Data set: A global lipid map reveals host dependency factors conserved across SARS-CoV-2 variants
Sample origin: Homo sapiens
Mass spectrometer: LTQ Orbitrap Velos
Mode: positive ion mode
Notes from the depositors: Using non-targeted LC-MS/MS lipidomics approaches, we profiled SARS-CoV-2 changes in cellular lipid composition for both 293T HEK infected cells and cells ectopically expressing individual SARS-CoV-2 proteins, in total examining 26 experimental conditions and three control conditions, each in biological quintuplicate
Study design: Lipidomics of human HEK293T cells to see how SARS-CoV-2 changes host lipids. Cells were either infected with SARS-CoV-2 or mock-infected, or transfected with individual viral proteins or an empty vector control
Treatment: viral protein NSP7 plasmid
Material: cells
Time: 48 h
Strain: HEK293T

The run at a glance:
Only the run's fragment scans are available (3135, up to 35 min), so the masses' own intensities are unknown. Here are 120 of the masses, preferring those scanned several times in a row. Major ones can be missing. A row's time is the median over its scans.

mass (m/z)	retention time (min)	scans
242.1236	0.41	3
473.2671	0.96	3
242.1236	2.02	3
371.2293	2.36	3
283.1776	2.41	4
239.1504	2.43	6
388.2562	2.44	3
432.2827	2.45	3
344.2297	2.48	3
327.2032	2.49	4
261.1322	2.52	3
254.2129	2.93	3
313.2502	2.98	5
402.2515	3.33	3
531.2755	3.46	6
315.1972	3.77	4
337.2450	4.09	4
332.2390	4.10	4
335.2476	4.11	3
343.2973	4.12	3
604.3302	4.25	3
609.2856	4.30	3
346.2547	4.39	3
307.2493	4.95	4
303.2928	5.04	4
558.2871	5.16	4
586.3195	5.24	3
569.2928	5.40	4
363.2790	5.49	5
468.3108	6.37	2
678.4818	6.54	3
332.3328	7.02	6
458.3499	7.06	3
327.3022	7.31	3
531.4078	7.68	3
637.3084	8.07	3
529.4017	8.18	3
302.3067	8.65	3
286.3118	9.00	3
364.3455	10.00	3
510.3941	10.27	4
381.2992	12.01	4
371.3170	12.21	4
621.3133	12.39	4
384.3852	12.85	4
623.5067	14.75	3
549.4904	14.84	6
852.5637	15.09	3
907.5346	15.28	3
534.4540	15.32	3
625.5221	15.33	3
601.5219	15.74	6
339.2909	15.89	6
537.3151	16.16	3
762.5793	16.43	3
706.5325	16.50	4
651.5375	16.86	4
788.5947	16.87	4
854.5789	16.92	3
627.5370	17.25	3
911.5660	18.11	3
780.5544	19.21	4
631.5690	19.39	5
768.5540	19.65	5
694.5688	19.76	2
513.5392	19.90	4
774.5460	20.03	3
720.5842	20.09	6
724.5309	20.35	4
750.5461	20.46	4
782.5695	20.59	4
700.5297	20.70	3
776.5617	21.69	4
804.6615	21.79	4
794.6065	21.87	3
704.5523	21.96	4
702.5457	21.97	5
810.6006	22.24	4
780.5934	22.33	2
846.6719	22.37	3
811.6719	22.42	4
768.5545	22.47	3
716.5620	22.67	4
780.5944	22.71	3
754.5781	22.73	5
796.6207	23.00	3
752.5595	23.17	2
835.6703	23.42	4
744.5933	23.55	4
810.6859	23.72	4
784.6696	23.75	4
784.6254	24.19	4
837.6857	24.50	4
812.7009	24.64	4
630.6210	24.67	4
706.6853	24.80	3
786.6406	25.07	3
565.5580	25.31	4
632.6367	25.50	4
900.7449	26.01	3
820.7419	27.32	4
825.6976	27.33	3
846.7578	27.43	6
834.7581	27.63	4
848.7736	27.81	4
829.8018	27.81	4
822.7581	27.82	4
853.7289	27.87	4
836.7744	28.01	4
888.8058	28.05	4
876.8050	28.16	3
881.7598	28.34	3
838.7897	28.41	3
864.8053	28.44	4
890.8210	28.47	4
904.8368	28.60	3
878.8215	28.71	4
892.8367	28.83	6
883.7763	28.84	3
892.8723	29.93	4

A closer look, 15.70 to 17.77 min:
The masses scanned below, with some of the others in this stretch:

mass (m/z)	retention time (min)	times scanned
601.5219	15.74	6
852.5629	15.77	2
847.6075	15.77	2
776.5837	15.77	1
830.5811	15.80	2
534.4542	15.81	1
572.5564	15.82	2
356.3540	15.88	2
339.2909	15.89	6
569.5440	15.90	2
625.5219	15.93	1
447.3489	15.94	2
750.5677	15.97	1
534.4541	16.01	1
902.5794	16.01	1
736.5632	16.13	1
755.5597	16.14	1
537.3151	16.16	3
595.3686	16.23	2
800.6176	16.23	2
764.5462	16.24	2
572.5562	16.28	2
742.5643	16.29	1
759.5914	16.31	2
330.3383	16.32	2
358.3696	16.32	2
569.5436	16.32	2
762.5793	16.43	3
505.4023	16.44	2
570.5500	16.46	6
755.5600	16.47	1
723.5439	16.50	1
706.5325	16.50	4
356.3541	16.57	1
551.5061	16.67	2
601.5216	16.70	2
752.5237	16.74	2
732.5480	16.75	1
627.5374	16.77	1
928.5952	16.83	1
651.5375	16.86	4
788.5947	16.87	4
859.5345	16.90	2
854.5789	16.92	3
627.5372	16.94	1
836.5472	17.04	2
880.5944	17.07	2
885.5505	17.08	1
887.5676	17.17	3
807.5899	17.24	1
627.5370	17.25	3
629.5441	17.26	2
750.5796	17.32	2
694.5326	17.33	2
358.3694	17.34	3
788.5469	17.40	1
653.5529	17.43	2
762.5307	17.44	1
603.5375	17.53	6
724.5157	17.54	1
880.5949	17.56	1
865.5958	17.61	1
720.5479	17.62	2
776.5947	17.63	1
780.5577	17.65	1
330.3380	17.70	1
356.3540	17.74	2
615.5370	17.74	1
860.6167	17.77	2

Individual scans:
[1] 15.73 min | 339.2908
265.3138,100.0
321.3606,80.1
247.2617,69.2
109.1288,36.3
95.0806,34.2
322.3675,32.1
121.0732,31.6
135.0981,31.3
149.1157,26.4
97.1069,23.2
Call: Ion formula C21H39O3+; adduct and structure open. A better scan would help confirm this. Some main peaks are unassigned, so the spectrum may be mixed.

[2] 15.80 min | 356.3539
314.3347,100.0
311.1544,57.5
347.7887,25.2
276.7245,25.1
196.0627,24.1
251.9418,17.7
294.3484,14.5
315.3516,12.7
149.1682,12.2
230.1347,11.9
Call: Ion formula C22H46NO2+; adduct and structure open. Some main peaks are unassigned, so the spectrum may be mixed.

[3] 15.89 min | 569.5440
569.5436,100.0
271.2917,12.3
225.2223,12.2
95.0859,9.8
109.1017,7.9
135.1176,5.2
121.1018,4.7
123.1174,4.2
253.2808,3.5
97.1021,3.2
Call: Fragments with one fitting formula: 135.1176 C10H15+, 123.1174 C9H15+, 121.1018 C9H13+, 109.1017 C8H13+, 97.1021 C7H13+, 95.0859 C7H11+.

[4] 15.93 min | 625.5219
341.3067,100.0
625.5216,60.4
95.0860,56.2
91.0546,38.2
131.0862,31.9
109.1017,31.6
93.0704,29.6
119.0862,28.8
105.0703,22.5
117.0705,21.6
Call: Best ion formula, uncertain: C41H69O4+.
Annotated peaks: 91.0546: C7H7+; 93.0704: C7H9+; 95.0860: C7H11+; 105.0703: C8H9+; 109.1017: C8H13+; 117.0705: C9H9+; 119.0862: C9H11+; 131.0862: C10H11+; 341.3067: C21H41O3+; 625.5216: C41H69O4+ (precursor)

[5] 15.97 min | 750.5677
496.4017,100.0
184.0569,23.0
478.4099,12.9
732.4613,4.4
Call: Best ion formula, uncertain: C40H81NO9P+. A better scan would help confirm this.
Annotated peaks: 496.4017: C29H54NO5+

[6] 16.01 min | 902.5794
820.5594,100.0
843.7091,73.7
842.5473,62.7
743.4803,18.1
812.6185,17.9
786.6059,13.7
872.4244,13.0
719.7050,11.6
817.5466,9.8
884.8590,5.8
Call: Best ion formula, uncertain: C47H85NO13P+. A better scan would help confirm this.

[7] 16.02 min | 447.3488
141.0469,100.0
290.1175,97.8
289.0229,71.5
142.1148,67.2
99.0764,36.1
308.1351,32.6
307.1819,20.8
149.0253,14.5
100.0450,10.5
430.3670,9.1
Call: Best ion formula, uncertain: C28H47O4+. A better scan would help confirm this. Some main peaks are unassigned, so the spectrum may be mixed.

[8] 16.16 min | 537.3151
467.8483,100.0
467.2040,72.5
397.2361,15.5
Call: Best ion formula, uncertain: C33H46O4P+. A better scan would help confirm this. Some main peaks are unassigned, so the spectrum may be mixed.

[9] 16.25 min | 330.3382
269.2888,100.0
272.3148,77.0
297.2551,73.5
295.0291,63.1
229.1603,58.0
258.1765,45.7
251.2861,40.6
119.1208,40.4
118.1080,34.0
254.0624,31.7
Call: Best ion formula, uncertain: C20H44NO2+. Some main peaks are unassigned, so the spectrum may be mixed.

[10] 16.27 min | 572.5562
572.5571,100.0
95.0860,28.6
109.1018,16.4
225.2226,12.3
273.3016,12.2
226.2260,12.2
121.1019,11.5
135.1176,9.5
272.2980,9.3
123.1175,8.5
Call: Fragments with one fitting formula: 135.1176 C10H15+, 123.1175 C9H15+, 121.1019 C9H13+, 109.1018 C8H13+, 95.0860 C7H11+.

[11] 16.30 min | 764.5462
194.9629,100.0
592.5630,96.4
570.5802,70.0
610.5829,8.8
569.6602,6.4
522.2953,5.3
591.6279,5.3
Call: Best ion formula, uncertain: C40H79NO10P+. A better scan would help confirm this.

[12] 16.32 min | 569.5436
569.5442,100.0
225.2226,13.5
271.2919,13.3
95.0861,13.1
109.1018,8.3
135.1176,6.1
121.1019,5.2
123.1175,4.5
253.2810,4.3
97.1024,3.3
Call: Fragments with one fitting formula: 135.1176 C10H15+, 123.1175 C9H15+, 121.1019 C9H13+, 109.1018 C8H13+, 95.0861 C7H11+.

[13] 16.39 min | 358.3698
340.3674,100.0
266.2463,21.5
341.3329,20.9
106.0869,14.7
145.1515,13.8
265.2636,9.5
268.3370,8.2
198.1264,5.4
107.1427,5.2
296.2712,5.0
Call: Best ion formula, uncertain: C22H48NO2+. A better scan would help confirm this.

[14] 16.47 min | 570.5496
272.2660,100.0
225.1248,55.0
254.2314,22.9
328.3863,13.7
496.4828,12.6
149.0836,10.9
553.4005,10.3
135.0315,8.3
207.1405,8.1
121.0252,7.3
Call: Best ion formula, uncertain: C35H72NO4+. A better scan would help confirm this. Some main peaks are unassigned, so the spectrum may be mixed.

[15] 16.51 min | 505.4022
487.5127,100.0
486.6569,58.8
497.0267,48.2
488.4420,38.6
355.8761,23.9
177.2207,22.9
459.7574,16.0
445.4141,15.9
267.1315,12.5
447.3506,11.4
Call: Best ion formula, uncertain: C30H53N2O4+. A better scan would help confirm this. Some main peaks are unassigned, so the spectrum may be mixed.

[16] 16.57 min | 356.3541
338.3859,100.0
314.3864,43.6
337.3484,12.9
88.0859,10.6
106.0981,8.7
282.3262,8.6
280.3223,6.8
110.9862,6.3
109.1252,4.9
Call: Best ion formula, uncertain: C22H46NO2+. Some main peaks are unassigned, so the spectrum may be mixed.

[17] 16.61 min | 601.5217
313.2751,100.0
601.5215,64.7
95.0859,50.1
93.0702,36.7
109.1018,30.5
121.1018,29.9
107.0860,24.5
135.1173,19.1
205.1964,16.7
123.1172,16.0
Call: Best ion formula, uncertain: C39H69O4+.
Annotated peaks: 93.0702: C7H9+; 95.0859: C7H11+; 107.0860: C8H11+; 109.1018: C8H13+; 121.1018: C9H13+; 123.1172: C9H15+; 135.1173: C10H15+; 205.1964: C15H25+; 313.2751: C19H37O3+; 601.5215: C39H69O4+ (precursor)

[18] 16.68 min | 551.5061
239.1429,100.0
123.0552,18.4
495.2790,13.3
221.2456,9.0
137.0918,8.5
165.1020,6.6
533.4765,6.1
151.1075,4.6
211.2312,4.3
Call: Ion formula C35H67O4+; adduct and structure open. A better scan would help confirm this.

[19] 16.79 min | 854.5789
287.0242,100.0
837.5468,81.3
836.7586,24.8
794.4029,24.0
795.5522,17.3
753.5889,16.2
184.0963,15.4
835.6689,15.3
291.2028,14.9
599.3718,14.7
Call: Best ion formula, uncertain: C43H85NO13P+. A better scan would help confirm this.

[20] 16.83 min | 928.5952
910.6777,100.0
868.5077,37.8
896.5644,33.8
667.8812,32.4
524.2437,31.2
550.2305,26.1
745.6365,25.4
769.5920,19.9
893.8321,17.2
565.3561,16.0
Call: Best ion formula, uncertain: C49H87NO13P+.

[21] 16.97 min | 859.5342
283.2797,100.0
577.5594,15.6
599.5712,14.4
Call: Best ion formula, uncertain: C43H81NaO13P+. A better scan would help confirm this. Some main peaks are unassigned, so the spectrum may be mixed.

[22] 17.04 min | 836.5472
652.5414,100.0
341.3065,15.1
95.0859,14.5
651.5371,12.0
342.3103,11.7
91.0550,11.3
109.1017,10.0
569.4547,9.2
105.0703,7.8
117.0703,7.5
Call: Ion formula C46H79NO10P+; adduct and structure open.

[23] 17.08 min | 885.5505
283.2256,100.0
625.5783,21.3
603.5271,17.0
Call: Best ion formula, uncertain: C47H82O13P+.

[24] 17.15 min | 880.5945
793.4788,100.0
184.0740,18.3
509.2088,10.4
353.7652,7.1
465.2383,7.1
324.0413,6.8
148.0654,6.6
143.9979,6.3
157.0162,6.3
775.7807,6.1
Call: Best ion formula, uncertain: C45H87NO13P+. A better scan would help confirm this.

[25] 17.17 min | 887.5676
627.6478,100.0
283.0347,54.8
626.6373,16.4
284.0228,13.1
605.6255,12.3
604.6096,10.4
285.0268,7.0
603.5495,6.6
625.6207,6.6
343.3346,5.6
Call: Tentatively the lipid PI 38:4 (C47H83O13P, [M+H]+). A better scan would help confirm this.
Annotated peaks: 603.5495: C36H76O4P+; 605.6255: C41H81O2+; 626.6373: C44H82O+•

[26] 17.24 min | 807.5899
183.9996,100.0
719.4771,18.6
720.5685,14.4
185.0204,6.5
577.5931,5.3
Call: Best ion formula, uncertain: C42H84N2O10P+. A better scan would help confirm this.

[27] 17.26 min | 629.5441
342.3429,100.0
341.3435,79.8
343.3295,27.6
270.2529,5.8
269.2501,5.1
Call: Best ion formula, uncertain: C41H71O4+. The selected precursor is its M+2 isotope peak.

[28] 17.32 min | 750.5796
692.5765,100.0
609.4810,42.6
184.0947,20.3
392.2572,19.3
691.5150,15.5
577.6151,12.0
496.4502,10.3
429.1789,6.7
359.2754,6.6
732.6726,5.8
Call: Candidate ion formulas, none certain: C42H82NNaO6P+ 0.21.

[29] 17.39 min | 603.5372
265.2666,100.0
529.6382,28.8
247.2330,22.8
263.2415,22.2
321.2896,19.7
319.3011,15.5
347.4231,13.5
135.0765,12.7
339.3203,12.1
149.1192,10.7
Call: Best ion formula, uncertain: C39H71O4+. Some main peaks are unassigned, so the spectrum may be mixed.

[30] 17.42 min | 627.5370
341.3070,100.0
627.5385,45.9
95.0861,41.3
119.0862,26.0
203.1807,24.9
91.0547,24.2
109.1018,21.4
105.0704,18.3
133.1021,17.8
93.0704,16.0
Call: Best ion formula, uncertain: C41H71O4+.
Annotated peaks: 91.0547: C7H7+; 93.0704: C7H9+; 95.0861: C7H11+; 105.0704: C8H9+; 109.1018: C8H13+; 119.0862: C9H11+; 133.1021: C10H13+; 203.1807: C15H23+; 341.3070: C21H41O3+; 627.5385: C41H71O4+ (precursor)

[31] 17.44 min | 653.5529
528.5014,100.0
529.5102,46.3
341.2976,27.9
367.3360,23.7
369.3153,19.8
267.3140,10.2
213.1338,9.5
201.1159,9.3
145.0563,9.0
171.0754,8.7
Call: Ion formula C43H73O4+; adduct and structure open. A better scan would help confirm this. Some main peaks are unassigned, so the spectrum may be mixed.

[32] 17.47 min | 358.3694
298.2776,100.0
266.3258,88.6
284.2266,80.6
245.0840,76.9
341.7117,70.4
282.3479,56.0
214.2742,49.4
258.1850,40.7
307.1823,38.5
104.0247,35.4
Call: Best ion formula, uncertain: C22H48NO2+.

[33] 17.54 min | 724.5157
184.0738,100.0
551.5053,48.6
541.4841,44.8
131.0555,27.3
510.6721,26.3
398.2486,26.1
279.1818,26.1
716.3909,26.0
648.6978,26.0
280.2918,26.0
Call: Best ion formula, uncertain: C37H75NO10P+. A better scan would help confirm this.

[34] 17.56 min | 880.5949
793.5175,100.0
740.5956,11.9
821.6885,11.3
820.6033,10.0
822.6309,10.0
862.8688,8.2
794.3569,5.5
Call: Best ion formula, uncertain: C45H87NO13P+.

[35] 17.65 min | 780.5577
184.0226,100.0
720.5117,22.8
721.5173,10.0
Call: Best ion formula, uncertain: C44H79NO8P+. A better scan would help confirm this.

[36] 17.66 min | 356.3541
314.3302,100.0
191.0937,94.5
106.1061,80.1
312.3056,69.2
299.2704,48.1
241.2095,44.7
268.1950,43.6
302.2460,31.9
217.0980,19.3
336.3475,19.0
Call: Best ion formula, uncertain: C22H46NO2+.

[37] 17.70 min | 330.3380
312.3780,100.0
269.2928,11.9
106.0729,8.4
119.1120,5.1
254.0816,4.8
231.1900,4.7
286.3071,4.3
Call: Best ion formula, uncertain: C20H44NO2+. A better scan would help confirm this. Some main peaks are unassigned, so the spectrum may be mixed.

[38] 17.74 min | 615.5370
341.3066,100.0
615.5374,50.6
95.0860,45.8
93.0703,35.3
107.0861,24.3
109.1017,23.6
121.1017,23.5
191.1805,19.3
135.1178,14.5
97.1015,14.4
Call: Best ion formula, uncertain: C40H71O4+. Likely class: Glycerolipids.
Annotated peaks: 93.0703: C7H9+; 95.0860: C7H11+; 97.1015: C7H13+; 107.0861: C8H11+; 109.1017: C8H13+; 121.1017: C9H13+; 135.1178: C10H15+; 191.1805: C14H23+; 341.3066: C21H41O3+; 615.5374: C40H71O4+ (precursor)

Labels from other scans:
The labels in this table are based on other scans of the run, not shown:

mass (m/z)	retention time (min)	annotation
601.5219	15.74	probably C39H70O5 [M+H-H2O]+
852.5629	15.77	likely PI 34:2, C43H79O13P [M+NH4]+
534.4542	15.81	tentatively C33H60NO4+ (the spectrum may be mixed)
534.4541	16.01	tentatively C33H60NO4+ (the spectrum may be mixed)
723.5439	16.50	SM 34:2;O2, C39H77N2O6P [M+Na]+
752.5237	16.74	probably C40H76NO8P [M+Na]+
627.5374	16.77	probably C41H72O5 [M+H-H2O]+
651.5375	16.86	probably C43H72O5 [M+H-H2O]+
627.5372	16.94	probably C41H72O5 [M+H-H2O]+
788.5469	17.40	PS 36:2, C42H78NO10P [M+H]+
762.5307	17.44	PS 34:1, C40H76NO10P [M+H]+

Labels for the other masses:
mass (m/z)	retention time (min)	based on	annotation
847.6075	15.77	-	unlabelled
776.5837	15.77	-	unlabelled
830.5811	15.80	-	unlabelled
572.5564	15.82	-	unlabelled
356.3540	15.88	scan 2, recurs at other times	probably C22H46NO2+ (the spectrum may be mixed) (perhaps background, or a peak's tail)
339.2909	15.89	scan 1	probably C21H39O3+ (the spectrum may be mixed)
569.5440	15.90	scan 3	unlabelled
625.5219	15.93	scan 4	tentatively C41H69O4+
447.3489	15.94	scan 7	tentatively C28H47O4+ (the spectrum may be mixed)
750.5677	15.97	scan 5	tentatively C40H81NO9P+
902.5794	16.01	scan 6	tentatively C47H85NO13P+
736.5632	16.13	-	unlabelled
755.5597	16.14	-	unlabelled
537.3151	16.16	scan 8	tentatively C33H46O4P+ (the spectrum may be mixed)
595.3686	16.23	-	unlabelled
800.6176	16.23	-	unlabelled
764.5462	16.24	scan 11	tentatively C40H79NO10P+
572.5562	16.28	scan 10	unlabelled
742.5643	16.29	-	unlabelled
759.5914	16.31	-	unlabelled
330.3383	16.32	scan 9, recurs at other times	tentatively C20H44NO2+ (the spectrum may be mixed) (perhaps background, or a peak's tail)
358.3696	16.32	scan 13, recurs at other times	tentatively C22H48NO2+ (perhaps background, or a peak's tail)
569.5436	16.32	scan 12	unlabelled
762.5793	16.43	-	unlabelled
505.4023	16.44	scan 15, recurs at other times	tentatively C30H53N2O4+ (the spectrum may be mixed) (perhaps background, or a peak's tail)
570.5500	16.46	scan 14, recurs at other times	tentatively C35H72NO4+ (the spectrum may be mixed) (perhaps background, or a peak's tail)
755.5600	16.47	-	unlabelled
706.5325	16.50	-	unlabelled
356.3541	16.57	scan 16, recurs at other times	tentatively C22H46NO2+ (the spectrum may be mixed) (perhaps background, or a peak's tail)
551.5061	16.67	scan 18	probably C35H67O4+
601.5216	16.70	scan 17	tentatively C39H69O4+
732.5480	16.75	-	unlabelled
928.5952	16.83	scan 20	tentatively C49H87NO13P+
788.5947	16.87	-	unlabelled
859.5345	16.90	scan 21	tentatively C43H81NaO13P+ (the spectrum may be mixed)
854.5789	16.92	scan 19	tentatively C43H85NO13P+
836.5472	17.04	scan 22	probably C46H79NO10P+
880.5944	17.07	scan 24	tentatively C45H87NO13P+
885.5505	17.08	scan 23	tentatively C47H82O13P+
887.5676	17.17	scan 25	tentatively PI 38:4, C47H83O13P [M+H]+
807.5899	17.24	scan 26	tentatively C42H84N2O10P+
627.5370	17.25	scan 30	tentatively C41H71O4+
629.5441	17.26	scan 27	perhaps an isotope peak of C41H71O4+
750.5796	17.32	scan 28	unlabelled
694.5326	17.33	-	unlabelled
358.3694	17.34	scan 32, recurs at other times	tentatively C22H48NO2+ (perhaps background, or a peak's tail)
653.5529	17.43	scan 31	probably C43H73O4+ (the spectrum may be mixed)
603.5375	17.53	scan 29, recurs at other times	tentatively C39H71O4+ (the spectrum may be mixed) (perhaps background, or a peak's tail)
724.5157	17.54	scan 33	tentatively C37H75NO10P+
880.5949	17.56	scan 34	tentatively C45H87NO13P+
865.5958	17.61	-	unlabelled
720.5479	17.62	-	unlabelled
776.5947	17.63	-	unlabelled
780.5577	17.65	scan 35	tentatively C44H79NO8P+
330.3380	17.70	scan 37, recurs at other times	tentatively C20H44NO2+ (the spectrum may be mixed) (perhaps background, or a peak's tail)
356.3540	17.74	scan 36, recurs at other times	tentatively C22H46NO2+ (perhaps background, or a peak's tail)
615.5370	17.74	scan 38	tentatively C40H71O4+
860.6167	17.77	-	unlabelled